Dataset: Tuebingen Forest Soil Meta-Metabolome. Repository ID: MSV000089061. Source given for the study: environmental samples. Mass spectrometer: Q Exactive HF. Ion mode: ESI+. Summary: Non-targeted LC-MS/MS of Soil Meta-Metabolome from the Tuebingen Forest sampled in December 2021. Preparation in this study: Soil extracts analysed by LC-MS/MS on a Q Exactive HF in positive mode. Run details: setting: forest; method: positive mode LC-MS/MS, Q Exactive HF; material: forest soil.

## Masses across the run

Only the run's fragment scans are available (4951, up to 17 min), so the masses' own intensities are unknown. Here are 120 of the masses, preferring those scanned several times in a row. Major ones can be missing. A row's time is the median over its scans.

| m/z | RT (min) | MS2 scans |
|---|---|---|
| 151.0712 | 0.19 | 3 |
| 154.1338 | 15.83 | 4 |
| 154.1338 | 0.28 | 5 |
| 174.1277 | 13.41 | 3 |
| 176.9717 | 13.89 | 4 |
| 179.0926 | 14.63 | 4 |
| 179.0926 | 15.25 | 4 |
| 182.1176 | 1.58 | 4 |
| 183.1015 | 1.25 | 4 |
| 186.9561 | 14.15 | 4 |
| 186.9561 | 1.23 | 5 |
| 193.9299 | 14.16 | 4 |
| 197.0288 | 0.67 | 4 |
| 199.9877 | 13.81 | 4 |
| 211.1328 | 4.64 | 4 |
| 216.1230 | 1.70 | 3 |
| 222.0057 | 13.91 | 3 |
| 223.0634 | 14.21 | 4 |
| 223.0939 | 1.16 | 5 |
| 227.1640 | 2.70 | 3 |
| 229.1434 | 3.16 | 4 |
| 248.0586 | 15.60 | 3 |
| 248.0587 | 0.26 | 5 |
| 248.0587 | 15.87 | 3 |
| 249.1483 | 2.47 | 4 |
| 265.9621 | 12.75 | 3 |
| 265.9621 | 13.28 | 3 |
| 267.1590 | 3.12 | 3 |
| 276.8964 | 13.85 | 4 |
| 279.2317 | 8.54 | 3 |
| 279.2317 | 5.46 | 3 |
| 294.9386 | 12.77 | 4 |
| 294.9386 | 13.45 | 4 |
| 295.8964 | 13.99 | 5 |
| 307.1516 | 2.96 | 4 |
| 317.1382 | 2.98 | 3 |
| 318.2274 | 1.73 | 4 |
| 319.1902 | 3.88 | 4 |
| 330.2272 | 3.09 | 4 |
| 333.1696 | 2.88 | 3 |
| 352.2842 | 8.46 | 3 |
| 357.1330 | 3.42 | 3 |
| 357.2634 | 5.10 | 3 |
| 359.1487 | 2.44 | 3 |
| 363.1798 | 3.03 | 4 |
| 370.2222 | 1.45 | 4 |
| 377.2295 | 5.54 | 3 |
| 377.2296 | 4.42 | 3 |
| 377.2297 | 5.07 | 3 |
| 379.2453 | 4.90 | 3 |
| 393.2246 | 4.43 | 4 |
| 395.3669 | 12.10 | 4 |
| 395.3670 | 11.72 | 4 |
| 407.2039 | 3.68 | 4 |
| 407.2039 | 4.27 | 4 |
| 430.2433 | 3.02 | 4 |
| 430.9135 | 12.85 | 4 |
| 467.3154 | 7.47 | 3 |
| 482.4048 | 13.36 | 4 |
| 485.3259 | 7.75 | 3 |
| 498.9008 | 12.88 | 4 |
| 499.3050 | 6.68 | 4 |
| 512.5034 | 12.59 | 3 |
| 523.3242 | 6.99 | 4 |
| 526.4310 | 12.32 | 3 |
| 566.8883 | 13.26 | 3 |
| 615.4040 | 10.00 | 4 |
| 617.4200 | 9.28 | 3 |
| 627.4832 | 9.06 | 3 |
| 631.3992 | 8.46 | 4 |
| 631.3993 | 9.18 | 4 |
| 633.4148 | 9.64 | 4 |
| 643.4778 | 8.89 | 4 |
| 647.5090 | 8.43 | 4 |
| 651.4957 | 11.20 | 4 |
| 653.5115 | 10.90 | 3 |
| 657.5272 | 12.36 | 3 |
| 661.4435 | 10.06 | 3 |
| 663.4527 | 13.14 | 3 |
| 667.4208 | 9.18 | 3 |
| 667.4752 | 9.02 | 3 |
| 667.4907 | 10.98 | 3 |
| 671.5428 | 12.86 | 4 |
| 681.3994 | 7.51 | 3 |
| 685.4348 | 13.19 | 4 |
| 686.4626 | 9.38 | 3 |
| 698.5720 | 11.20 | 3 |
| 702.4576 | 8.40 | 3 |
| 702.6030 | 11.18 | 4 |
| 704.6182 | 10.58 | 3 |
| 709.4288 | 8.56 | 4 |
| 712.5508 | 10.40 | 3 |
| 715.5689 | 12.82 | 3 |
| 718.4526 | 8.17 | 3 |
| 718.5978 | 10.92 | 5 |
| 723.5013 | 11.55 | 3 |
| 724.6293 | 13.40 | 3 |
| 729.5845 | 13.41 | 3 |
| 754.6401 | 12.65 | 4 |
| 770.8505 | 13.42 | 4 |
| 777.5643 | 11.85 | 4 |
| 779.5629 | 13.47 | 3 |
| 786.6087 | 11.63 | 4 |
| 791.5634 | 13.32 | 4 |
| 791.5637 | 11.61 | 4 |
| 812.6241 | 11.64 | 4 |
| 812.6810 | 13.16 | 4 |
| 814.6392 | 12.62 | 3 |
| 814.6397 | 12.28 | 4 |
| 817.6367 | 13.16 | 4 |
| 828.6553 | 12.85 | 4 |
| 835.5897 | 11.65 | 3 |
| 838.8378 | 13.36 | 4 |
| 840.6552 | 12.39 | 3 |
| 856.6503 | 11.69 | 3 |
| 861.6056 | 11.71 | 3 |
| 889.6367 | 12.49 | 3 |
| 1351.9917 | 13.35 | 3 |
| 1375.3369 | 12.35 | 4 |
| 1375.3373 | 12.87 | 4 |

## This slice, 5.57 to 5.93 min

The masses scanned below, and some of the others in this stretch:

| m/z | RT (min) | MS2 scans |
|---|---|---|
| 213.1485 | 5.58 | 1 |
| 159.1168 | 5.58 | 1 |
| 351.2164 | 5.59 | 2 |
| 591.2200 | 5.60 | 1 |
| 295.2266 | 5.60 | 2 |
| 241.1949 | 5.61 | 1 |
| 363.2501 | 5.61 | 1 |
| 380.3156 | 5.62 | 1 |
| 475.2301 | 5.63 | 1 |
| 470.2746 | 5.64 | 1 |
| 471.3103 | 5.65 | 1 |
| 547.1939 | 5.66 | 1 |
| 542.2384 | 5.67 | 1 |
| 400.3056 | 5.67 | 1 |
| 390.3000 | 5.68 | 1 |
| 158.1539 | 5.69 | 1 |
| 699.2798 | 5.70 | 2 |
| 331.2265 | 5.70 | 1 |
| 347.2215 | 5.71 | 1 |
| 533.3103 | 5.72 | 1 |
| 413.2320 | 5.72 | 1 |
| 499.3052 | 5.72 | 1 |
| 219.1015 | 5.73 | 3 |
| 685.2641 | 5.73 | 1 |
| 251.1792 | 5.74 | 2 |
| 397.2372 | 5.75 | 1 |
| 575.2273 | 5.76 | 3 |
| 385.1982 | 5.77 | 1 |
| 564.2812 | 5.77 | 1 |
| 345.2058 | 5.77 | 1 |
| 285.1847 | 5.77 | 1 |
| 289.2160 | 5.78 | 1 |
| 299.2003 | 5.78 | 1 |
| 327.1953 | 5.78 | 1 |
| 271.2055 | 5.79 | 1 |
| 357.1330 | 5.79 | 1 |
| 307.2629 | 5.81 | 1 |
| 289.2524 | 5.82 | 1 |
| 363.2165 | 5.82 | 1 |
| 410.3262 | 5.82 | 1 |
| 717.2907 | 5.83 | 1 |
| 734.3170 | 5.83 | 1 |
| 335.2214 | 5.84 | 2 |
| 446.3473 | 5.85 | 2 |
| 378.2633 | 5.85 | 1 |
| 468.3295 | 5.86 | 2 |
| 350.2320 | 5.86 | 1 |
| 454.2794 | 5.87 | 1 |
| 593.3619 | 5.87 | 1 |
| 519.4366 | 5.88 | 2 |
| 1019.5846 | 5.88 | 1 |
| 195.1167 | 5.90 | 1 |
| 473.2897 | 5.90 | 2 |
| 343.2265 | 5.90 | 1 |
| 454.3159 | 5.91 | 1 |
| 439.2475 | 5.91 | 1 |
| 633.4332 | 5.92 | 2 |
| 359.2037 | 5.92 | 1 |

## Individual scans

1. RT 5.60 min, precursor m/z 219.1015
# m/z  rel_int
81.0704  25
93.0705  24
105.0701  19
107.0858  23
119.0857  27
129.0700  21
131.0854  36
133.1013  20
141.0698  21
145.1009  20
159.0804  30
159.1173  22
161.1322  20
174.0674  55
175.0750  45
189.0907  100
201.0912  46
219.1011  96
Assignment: Composition C13H15O3+; not identified further. (p = 1.00).
Assigned peaks:
- 81.0704 C6H9+
- 93.0705 C7H9+
- 105.0701 C8H9+
- 107.0858 C8H11+
- 119.0857 C9H11+
- 129.0700 C10H9+ loss of C3H6O3
- 141.0698 C11H9+ loss of C2H6O3
- 159.0804 C11H11O+ loss of C2H4O2
- 174.0674 C11H10O2+•
- 175.0750 C11H11O2+ loss of C2H4O
- 189.0907 C12H13O2+ loss of CH2O
- 201.0912 C13H13O2+ loss of H2O
- 219.1011 precursor

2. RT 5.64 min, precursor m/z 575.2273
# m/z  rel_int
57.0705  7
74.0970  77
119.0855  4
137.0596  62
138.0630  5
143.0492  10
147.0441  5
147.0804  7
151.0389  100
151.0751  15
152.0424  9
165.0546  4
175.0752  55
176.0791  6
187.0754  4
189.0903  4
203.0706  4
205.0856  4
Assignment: Fragments with one fitting formula: 151.0389 C8H7O3+, 147.0804 C10H11O+, 74.0970 C4H12N+. No formula scored well. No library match.

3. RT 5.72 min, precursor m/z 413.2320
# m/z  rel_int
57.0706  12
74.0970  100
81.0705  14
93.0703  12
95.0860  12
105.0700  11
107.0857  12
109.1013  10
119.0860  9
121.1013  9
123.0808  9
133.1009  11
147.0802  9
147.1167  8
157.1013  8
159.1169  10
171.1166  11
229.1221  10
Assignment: Best ion formula, uncertain: C25H33O5+. (p = 0.55).
Assigned peaks:
- 57.0706 C4H9+
- 81.0705 C6H9+
- 93.0703 C7H9+
- 95.0860 C7H11+
- 105.0700 C8H9+
- 107.0857 C8H11+
- 109.1013 C8H13+
- 119.0860 C9H11+
- 123.0808 C8H11O+
- 147.0802 C10H11O+
- 229.1221 C15H17O2+

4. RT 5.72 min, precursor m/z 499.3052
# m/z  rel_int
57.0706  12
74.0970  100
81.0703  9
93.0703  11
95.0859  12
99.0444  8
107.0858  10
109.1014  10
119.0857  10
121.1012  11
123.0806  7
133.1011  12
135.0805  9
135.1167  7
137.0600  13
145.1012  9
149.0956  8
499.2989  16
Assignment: Best ion formula, uncertain: C30H43O6+.

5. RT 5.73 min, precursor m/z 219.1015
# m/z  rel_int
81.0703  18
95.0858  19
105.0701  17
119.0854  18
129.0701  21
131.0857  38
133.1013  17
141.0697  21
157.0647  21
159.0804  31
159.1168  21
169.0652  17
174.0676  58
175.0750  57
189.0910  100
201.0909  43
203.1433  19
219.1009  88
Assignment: Composition C13H15O3+; not identified further. (p = 1.00).
Assigned peaks:
- 81.0703 C6H9+
- 95.0858 C7H11+
- 105.0701 C8H9+
- 119.0854 C9H11+
- 129.0701 C10H9+ loss of C3H6O3
- 141.0697 C11H9+ loss of C2H6O3
- 157.0647 C11H9O+ loss of C2H6O2
- 159.0804 C11H11O+ loss of C2H4O2
- 169.0652 C12H9O+
- 174.0676 C11H10O2+•
- 175.0750 C11H11O2+ loss of C2H4O
- 189.0910 C12H13O2+ loss of CH2O
- 201.0909 C13H13O2+ loss of H2O
- 219.1009 precursor

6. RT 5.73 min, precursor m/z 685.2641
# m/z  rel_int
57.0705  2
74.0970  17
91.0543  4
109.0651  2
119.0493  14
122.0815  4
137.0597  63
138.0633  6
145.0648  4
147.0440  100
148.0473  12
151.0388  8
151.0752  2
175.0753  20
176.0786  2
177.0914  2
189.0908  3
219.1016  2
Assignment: Best ion formula, uncertain: C39H41O11+. (p = 0.86).
Assigned peaks:
- 91.0543 C7H7+
- 119.0493 C8H7O+
- 137.0597 C8H9O2+
- 145.0648 C10H9O+
- 147.0440 C9H7O2+
- 151.0388 C8H7O3+
- 175.0753 C11H11O2+

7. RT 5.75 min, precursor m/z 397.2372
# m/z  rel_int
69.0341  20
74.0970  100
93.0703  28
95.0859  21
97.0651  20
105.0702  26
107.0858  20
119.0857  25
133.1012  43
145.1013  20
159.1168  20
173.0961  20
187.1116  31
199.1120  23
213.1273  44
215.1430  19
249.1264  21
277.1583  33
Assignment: Best ion formula, uncertain: C25H33O4+. (p = 0.68).
Assigned peaks:
- 69.0341 C4H5O+
- 93.0703 C7H9+
- 95.0859 C7H11+
- 97.0651 C6H9O+
- 105.0702 C8H9+
- 107.0858 C8H11+
- 119.0857 C9H11+
- 173.0961 C12H13O+
- 187.1116 C13H15O+
- 199.1120 C14H15O+
- 213.1273 C15H17O+
- 215.1430 C15H19O+
- 277.1583 C20H21O+
Possible structures for C25H32O4 [M+H]+ (probability):
- Melengestrol acetate, C=C1CC2C3C=C(C)C4=CC(=O)CCC4(C)C3CCC2(C)C1(OC(C)=O)C(C)=O 0.35
- CC(=O)OC1(C(C)=O)C(C)CC2C3C=C(C)C4=CC(=O)C=CC4(C)C3CCC21C 0.04
- none of these 0.61

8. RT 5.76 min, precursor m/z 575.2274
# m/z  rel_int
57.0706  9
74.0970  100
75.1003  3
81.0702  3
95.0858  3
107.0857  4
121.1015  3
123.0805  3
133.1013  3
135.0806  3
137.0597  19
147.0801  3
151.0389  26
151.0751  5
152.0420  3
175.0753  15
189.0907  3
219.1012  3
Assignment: Fragments with one fitting formula: 151.0389 C8H7O3+, 74.0970 C4H12N+. No formula scored well. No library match.

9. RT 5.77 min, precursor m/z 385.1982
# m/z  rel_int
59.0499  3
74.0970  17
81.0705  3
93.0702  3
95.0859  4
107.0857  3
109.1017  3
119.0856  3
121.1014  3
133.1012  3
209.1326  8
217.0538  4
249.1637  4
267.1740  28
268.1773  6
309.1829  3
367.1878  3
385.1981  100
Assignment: C21H30NaO5+; most likely C21H30O5 as [M+Na]+. No structure assigned. (p = 0.91).
Assigned peaks:
- 59.0499 C3H7O+
- 81.0705 C6H9+
- 93.0702 C7H9+
- 95.0859 C7H11+
- 107.0857 C8H11+
- 109.1017 C8H13+
- 119.0856 C9H11+
- 209.1326 C16H17+
- 249.1637 C19H21+
- 267.1740 C19H23O+
- 309.1829 C19H26NaO2+ loss of C2H4O3
- 367.1878 C21H28NaO4+ loss of H2O
- 385.1981 precursor

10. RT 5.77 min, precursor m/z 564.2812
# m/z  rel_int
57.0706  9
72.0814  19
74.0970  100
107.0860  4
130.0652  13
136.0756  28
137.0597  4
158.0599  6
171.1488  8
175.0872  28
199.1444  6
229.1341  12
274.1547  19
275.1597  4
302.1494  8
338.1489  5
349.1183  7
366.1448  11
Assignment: Fragments with one fitting formula: 158.0599 C10H8NO+, 136.0756 C8H10NO+, 130.0652 C9H8N+. Commonly read as 136.0756 (tyrosine immonium), though other structures fit. No formula scored well. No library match.

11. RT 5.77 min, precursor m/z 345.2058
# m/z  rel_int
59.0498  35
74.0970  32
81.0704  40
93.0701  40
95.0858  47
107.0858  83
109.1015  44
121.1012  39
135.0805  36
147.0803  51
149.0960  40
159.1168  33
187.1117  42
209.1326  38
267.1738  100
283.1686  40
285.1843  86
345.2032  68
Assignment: Precursor loses C2H4O2 to 285.1843. Fragments with one fitting formula: 147.0803 C10H11O+, 135.0805 C9H11O+, 109.1015 C8H13+, 107.0858 C8H11+, 95.0858 C7H11+, 93.0701 C7H9+, 81.0704 C6H9+, 74.0970 C4H12N+. No formula scored well. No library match.

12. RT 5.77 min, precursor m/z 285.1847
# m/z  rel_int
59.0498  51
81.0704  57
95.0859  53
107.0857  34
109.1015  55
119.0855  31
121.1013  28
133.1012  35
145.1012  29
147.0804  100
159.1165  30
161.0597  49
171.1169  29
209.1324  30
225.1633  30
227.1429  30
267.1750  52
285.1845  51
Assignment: Composition C19H25O2+; not identified further. (p = 1.00).
Assigned peaks:
- 59.0498 C3H7O+
- 81.0704 C6H9+
- 95.0859 C7H11+
- 107.0857 C8H11+
- 109.1015 C8H13+
- 119.0855 C9H11+
- 147.0804 C10H11O+
- 161.0597 C10H9O2+
- 209.1324 C16H17+ loss of C3H8O2
- 225.1633 C17H21+ loss of C2H4O2
- 227.1429 C16H19O+ loss of C3H6O
- 267.1750 C19H23O+ loss of H2O
- 285.1845 precursor

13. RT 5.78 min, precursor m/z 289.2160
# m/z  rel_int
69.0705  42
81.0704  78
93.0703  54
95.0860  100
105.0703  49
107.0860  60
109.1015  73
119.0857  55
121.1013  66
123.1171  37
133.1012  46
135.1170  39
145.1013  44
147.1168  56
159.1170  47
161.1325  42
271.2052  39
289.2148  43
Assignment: Composition C19H29O2+; not identified further. (p = 1.00).
Assigned peaks:
- 69.0705 C5H9+
- 81.0704 C6H9+
- 93.0703 C7H9+
- 95.0860 C7H11+
- 105.0703 C8H9+
- 107.0860 C8H11+
- 109.1015 C8H13+
- 119.0857 C9H11+
- 161.1325 C12H17+
- 271.2052 C19H27O+ loss of H2O
- 289.2148 precursor

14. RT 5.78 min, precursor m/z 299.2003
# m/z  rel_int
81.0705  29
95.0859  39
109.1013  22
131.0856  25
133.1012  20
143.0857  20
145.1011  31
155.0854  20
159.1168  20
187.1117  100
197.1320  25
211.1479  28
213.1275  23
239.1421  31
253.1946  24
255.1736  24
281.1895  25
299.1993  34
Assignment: Composition C20H27O2+; not identified further. (p = 1.00).
Assigned peaks:
- 81.0705 C6H9+
- 95.0859 C7H11+
- 109.1013 C8H13+
- 143.0857 C11H11+
- 155.0854 C12H11+
- 187.1117 C13H15O+
- 197.1320 C15H17+
- 211.1479 C16H19+ loss of C4H8O2
- 213.1275 C15H17O+ loss of C5H10O
- 253.1946 C19H25+ loss of CH2O2
- 281.1895 C20H25O+ loss of H2O
- 299.1993 precursor

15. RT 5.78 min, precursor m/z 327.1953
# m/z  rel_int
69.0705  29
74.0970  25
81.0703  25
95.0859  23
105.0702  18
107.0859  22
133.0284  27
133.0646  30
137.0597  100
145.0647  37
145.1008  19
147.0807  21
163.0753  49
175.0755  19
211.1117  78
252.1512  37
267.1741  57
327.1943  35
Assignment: Best ion formula, uncertain: C21H27O3+. (p = 0.83).
Assigned peaks:
- 69.0705 C5H9+
- 81.0703 C6H9+
- 95.0859 C7H11+
- 105.0702 C8H9+
- 107.0859 C8H11+
- 133.0284 C8H5O2+
- 133.0646 C9H9O+
- 137.0597 C8H9O2+
- 145.0647 C10H9O+
- 147.0807 C10H11O+
- 163.0753 C10H11O2+
- 175.0755 C11H11O2+
- 211.1117 C15H15O+
- 252.1512 C18H20O+•
- 267.1741 C19H23O+ loss of C2H4O2
- 327.1943 precursor

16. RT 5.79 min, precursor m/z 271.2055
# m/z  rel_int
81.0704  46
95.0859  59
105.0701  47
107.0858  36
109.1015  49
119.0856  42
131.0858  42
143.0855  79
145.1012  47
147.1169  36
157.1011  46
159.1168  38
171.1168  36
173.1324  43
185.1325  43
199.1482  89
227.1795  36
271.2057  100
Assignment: Composition C19H27O+; not identified further. (p = 1.00).
Assigned peaks:
- 81.0704 C6H9+
- 95.0859 C7H11+
- 105.0701 C8H9+
- 107.0858 C8H11+
- 109.1015 C8H13+
- 119.0856 C9H11+
- 143.0855 C11H11+
- 185.1325 C14H17+ loss of C5H10O
- 199.1482 C15H19+ loss of C4H8O
- 227.1795 C17H23+ loss of C2H4O
- 271.2057 precursor

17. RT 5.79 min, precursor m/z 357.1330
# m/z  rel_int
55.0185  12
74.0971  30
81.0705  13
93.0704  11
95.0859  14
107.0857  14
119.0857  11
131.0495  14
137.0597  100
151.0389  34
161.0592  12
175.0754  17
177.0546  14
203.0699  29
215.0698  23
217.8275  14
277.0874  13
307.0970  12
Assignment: Composition C20H21O6+; not identified further. (p = 1.00).
Assigned peaks:
- 55.0185 C3H3O+
- 81.0705 C6H9+
- 93.0704 C7H9+
- 95.0859 C7H11+
- 107.0857 C8H11+
- 119.0857 C9H11+
- 131.0495 C9H7O+
- 137.0597 C8H9O2+
- 151.0389 C8H7O3+
- 161.0592 C10H9O2+
- 175.0754 C11H11O2+
- 177.0546 C10H9O3+
- 203.0699 C12H11O3+
- 215.0698 C13H11O3+
- 307.0970 C19H15O4+
Possible structures (probability):
- Pluviatilol, COc1cc(C2OCC3C(c4ccc5c(c4)OCO5)OCC23)ccc1O as [M+H]+ 0.24
- 6-hydroxypinoresinol, COc1cc(C2OCC3C2COC3(O)c2ccc(O)c(OC)c2)ccc1O as [M+H-H2O]+ 0.09
- none of these 0.67

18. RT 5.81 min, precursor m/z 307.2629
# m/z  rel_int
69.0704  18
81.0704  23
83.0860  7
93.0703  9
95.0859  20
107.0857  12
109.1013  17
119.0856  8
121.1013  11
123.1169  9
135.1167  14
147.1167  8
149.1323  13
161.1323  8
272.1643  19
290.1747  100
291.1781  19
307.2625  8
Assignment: C20H35O2+; most likely C20H34O2 as [M+H]+. No structure assigned. Some main peaks are unassigned, so the spectrum may be mixed.

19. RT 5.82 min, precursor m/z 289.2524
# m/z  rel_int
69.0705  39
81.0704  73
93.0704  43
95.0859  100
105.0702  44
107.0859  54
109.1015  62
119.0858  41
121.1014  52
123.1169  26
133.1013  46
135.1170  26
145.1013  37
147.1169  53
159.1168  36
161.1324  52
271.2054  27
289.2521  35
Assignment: Composition C20H33O+; not identified further. (p = 1.00).
Assigned peaks:
- 69.0705 C5H9+
- 81.0704 C6H9+
- 93.0704 C7H9+
- 95.0859 C7H11+
- 105.0702 C8H9+
- 107.0859 C8H11+
- 109.1015 C8H13+
- 119.0858 C9H11+
- 161.1324 C12H17+
- 289.2521 precursor

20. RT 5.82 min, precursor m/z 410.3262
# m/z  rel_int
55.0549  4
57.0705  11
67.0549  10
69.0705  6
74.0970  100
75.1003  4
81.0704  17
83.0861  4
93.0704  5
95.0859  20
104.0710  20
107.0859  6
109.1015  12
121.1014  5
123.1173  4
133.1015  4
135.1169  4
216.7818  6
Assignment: Composition C24H44NO4+; not identified further. (p = 0.97).
Assigned peaks:
- 55.0549 C4H7+
- 57.0705 C4H9+
- 67.0549 C5H7+
- 69.0705 C5H9+
- 81.0704 C6H9+
- 93.0704 C7H9+
- 95.0859 C7H11+
- 107.0859 C8H11+
- 109.1015 C8H13+

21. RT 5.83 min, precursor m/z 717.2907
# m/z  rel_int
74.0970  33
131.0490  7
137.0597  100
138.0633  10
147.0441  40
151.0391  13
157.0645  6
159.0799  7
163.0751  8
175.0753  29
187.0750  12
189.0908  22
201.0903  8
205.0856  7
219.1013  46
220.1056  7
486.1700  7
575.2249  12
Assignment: C40H45O12+; most likely C40H44O12 as [M+H]+. No structure assigned. (p = 0.79).
Assigned peaks:
- 131.0490 C9H7O+
- 137.0597 C8H9O2+
- 147.0441 C9H7O2+
- 151.0391 C8H7O3+
- 157.0645 C11H9O+
- 159.0799 C11H11O+
- 163.0751 C10H11O2+
- 175.0753 C11H11O2+
- 187.0750 C12H11O2+
- 189.0908 C12H13O2+
- 201.0903 C13H13O2+
- 205.0856 C12H13O3+
- 219.1013 C13H15O3+

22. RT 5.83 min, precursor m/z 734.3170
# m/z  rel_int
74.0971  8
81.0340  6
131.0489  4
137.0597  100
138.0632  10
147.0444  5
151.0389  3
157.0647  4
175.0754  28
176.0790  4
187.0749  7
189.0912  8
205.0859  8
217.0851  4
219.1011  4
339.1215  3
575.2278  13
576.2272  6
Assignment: Appears at about the same time as scan 21, and together they fit one molecule, C40H44O12, as [M+H]+ there and [M+NH4]+ here. The ion is then C40H48NO12+.
Assigned peaks:
- 81.0340 C5H5O+
- 137.0597 C8H9O2+
- 147.0444 C9H7O2+
- 157.0647 C11H9O+
- 175.0754 C11H11O2+
- 187.0749 C12H11O2+
- 189.0912 C12H13O2+
- 205.0859 C12H13O3+
- 219.1011 C13H15O3+
- 575.2278 C33H35O9+

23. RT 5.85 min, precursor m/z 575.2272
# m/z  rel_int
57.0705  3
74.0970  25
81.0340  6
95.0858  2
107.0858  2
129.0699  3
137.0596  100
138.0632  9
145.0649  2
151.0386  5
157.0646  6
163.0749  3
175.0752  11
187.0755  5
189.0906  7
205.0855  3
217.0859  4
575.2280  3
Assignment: Fragments with one fitting formula: 157.0646 C11H9O+, 81.0340 C5H5O+. No formula scored well. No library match.

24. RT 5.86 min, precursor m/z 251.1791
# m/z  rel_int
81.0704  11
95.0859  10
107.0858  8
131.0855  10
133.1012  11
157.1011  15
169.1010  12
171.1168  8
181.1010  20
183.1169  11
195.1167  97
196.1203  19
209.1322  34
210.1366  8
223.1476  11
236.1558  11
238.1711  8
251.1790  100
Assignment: Composition C19H23+; not identified further. (p = 0.99).
Assigned peaks:
- 81.0704 C6H9+
- 95.0859 C7H11+
- 107.0858 C8H11+
- 169.1010 C13H13+ loss of C6H10
- 181.1010 C14H13+ loss of C5H10
- 183.1169 C14H15+ loss of C5H8
- 195.1167 C15H15+ loss of C4H8
- 209.1322 C16H17+ loss of C3H6
- 223.1476 C17H19+ loss of C2H4
- 236.1558 C18H20+•
- 251.1790 precursor

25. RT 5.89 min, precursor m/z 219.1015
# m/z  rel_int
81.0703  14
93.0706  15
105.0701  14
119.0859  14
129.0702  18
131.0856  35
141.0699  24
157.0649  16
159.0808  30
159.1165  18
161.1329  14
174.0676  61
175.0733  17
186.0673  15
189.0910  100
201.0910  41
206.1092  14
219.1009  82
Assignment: Composition C13H15O3+; not identified further. (p = 1.00).
Assigned peaks:
- 81.0703 C6H9+
- 93.0706 C7H9+
- 105.0701 C8H9+
- 119.0859 C9H11+
- 129.0702 C10H9+ loss of C3H6O3
- 141.0699 C11H9+ loss of C2H6O3
- 157.0649 C11H9O+ loss of C2H6O2
- 159.0808 C11H11O+ loss of C2H4O2
- 174.0676 C11H10O2+•
- 186.0673 C12H10O2+•
- 189.0910 C12H13O2+ loss of CH2O
- 201.0910 C13H13O2+ loss of H2O
- 219.1009 precursor

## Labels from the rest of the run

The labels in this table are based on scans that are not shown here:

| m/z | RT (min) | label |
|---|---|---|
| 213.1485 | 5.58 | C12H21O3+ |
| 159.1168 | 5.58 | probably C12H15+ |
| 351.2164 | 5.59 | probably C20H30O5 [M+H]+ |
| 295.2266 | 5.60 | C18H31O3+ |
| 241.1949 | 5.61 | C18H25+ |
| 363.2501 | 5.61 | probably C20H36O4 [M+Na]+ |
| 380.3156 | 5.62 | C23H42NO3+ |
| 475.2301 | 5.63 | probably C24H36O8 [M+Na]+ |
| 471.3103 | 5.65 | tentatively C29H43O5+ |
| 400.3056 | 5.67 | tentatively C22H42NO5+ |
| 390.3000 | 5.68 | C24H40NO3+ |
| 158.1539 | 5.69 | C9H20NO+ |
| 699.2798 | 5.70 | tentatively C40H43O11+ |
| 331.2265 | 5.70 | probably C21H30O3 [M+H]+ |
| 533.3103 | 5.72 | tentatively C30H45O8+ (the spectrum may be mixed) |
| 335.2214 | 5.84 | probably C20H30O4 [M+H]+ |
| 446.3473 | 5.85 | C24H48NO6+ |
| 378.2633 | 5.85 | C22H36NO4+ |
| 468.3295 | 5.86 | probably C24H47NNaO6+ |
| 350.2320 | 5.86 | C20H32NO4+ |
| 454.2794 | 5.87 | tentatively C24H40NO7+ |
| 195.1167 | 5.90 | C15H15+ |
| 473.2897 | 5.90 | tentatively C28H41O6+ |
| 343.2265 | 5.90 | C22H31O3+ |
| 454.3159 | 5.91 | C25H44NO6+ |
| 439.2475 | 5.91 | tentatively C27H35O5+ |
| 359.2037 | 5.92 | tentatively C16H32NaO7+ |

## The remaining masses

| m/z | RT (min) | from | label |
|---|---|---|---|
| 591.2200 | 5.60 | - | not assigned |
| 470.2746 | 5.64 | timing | probably [M+NH4]+ of the molecule that gives 475.2301 (C24H36O8) |
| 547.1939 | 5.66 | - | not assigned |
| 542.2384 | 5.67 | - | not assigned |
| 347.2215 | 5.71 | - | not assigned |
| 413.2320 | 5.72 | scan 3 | tentatively C25H33O5+ |
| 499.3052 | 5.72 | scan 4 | tentatively C30H43O6+ |
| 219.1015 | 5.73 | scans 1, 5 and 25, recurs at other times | C13H15O3+ (perhaps background, or a peak's tail) |
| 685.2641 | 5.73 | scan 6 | tentatively C39H41O11+ |
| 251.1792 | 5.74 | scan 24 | C19H23+ |
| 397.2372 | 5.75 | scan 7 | tentatively C25H33O4+ |
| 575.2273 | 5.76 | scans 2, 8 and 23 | not assigned |
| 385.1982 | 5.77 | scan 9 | probably C21H30O5 [M+Na]+ |
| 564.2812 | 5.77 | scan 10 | not assigned |
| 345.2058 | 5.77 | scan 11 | not assigned |
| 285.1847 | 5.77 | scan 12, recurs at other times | C19H25O2+ (perhaps background, or a peak's tail) |
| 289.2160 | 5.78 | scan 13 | C19H29O2+ |
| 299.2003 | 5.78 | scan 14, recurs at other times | C20H27O2+ (perhaps background, or a peak's tail) |
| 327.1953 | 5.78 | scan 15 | tentatively C21H27O3+ |
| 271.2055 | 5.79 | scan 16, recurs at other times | C19H27O+ (perhaps background, or a peak's tail) |
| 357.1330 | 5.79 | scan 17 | C20H21O6+ |
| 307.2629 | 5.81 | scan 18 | probably C20H34O2 [M+H]+ (the spectrum may be mixed) |
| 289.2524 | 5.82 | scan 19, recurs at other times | C20H33O+ (perhaps background, or a peak's tail) |
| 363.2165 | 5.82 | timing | probably [M+H]+ of the molecule that gives 385.1982 (C21H30O5) |
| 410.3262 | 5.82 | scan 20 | C24H44NO4+ |
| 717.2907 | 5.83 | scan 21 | probably C40H44O12 [M+H]+ |
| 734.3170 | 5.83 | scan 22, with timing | probably [M+NH4]+ of the molecule that gives 717.2907 (C40H44O12) |
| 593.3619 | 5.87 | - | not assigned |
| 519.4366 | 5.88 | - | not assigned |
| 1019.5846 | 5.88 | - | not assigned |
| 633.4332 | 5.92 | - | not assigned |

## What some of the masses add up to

- At 5.63 min, 2 masses probably come from one molecule, C24H36O8: 475.2301 [M+Na]+ and 470.2746 [M+NH4]+.
- At 5.77 min, 2 masses probably come from one molecule, C21H30O5: 385.1982 [M+Na]+ and 363.2165 [M+H]+.
- At 5.83 min, 2 masses probably come from one molecule, C40H44O12: 717.2907 [M+H]+ and 734.3170 [M+NH4]+.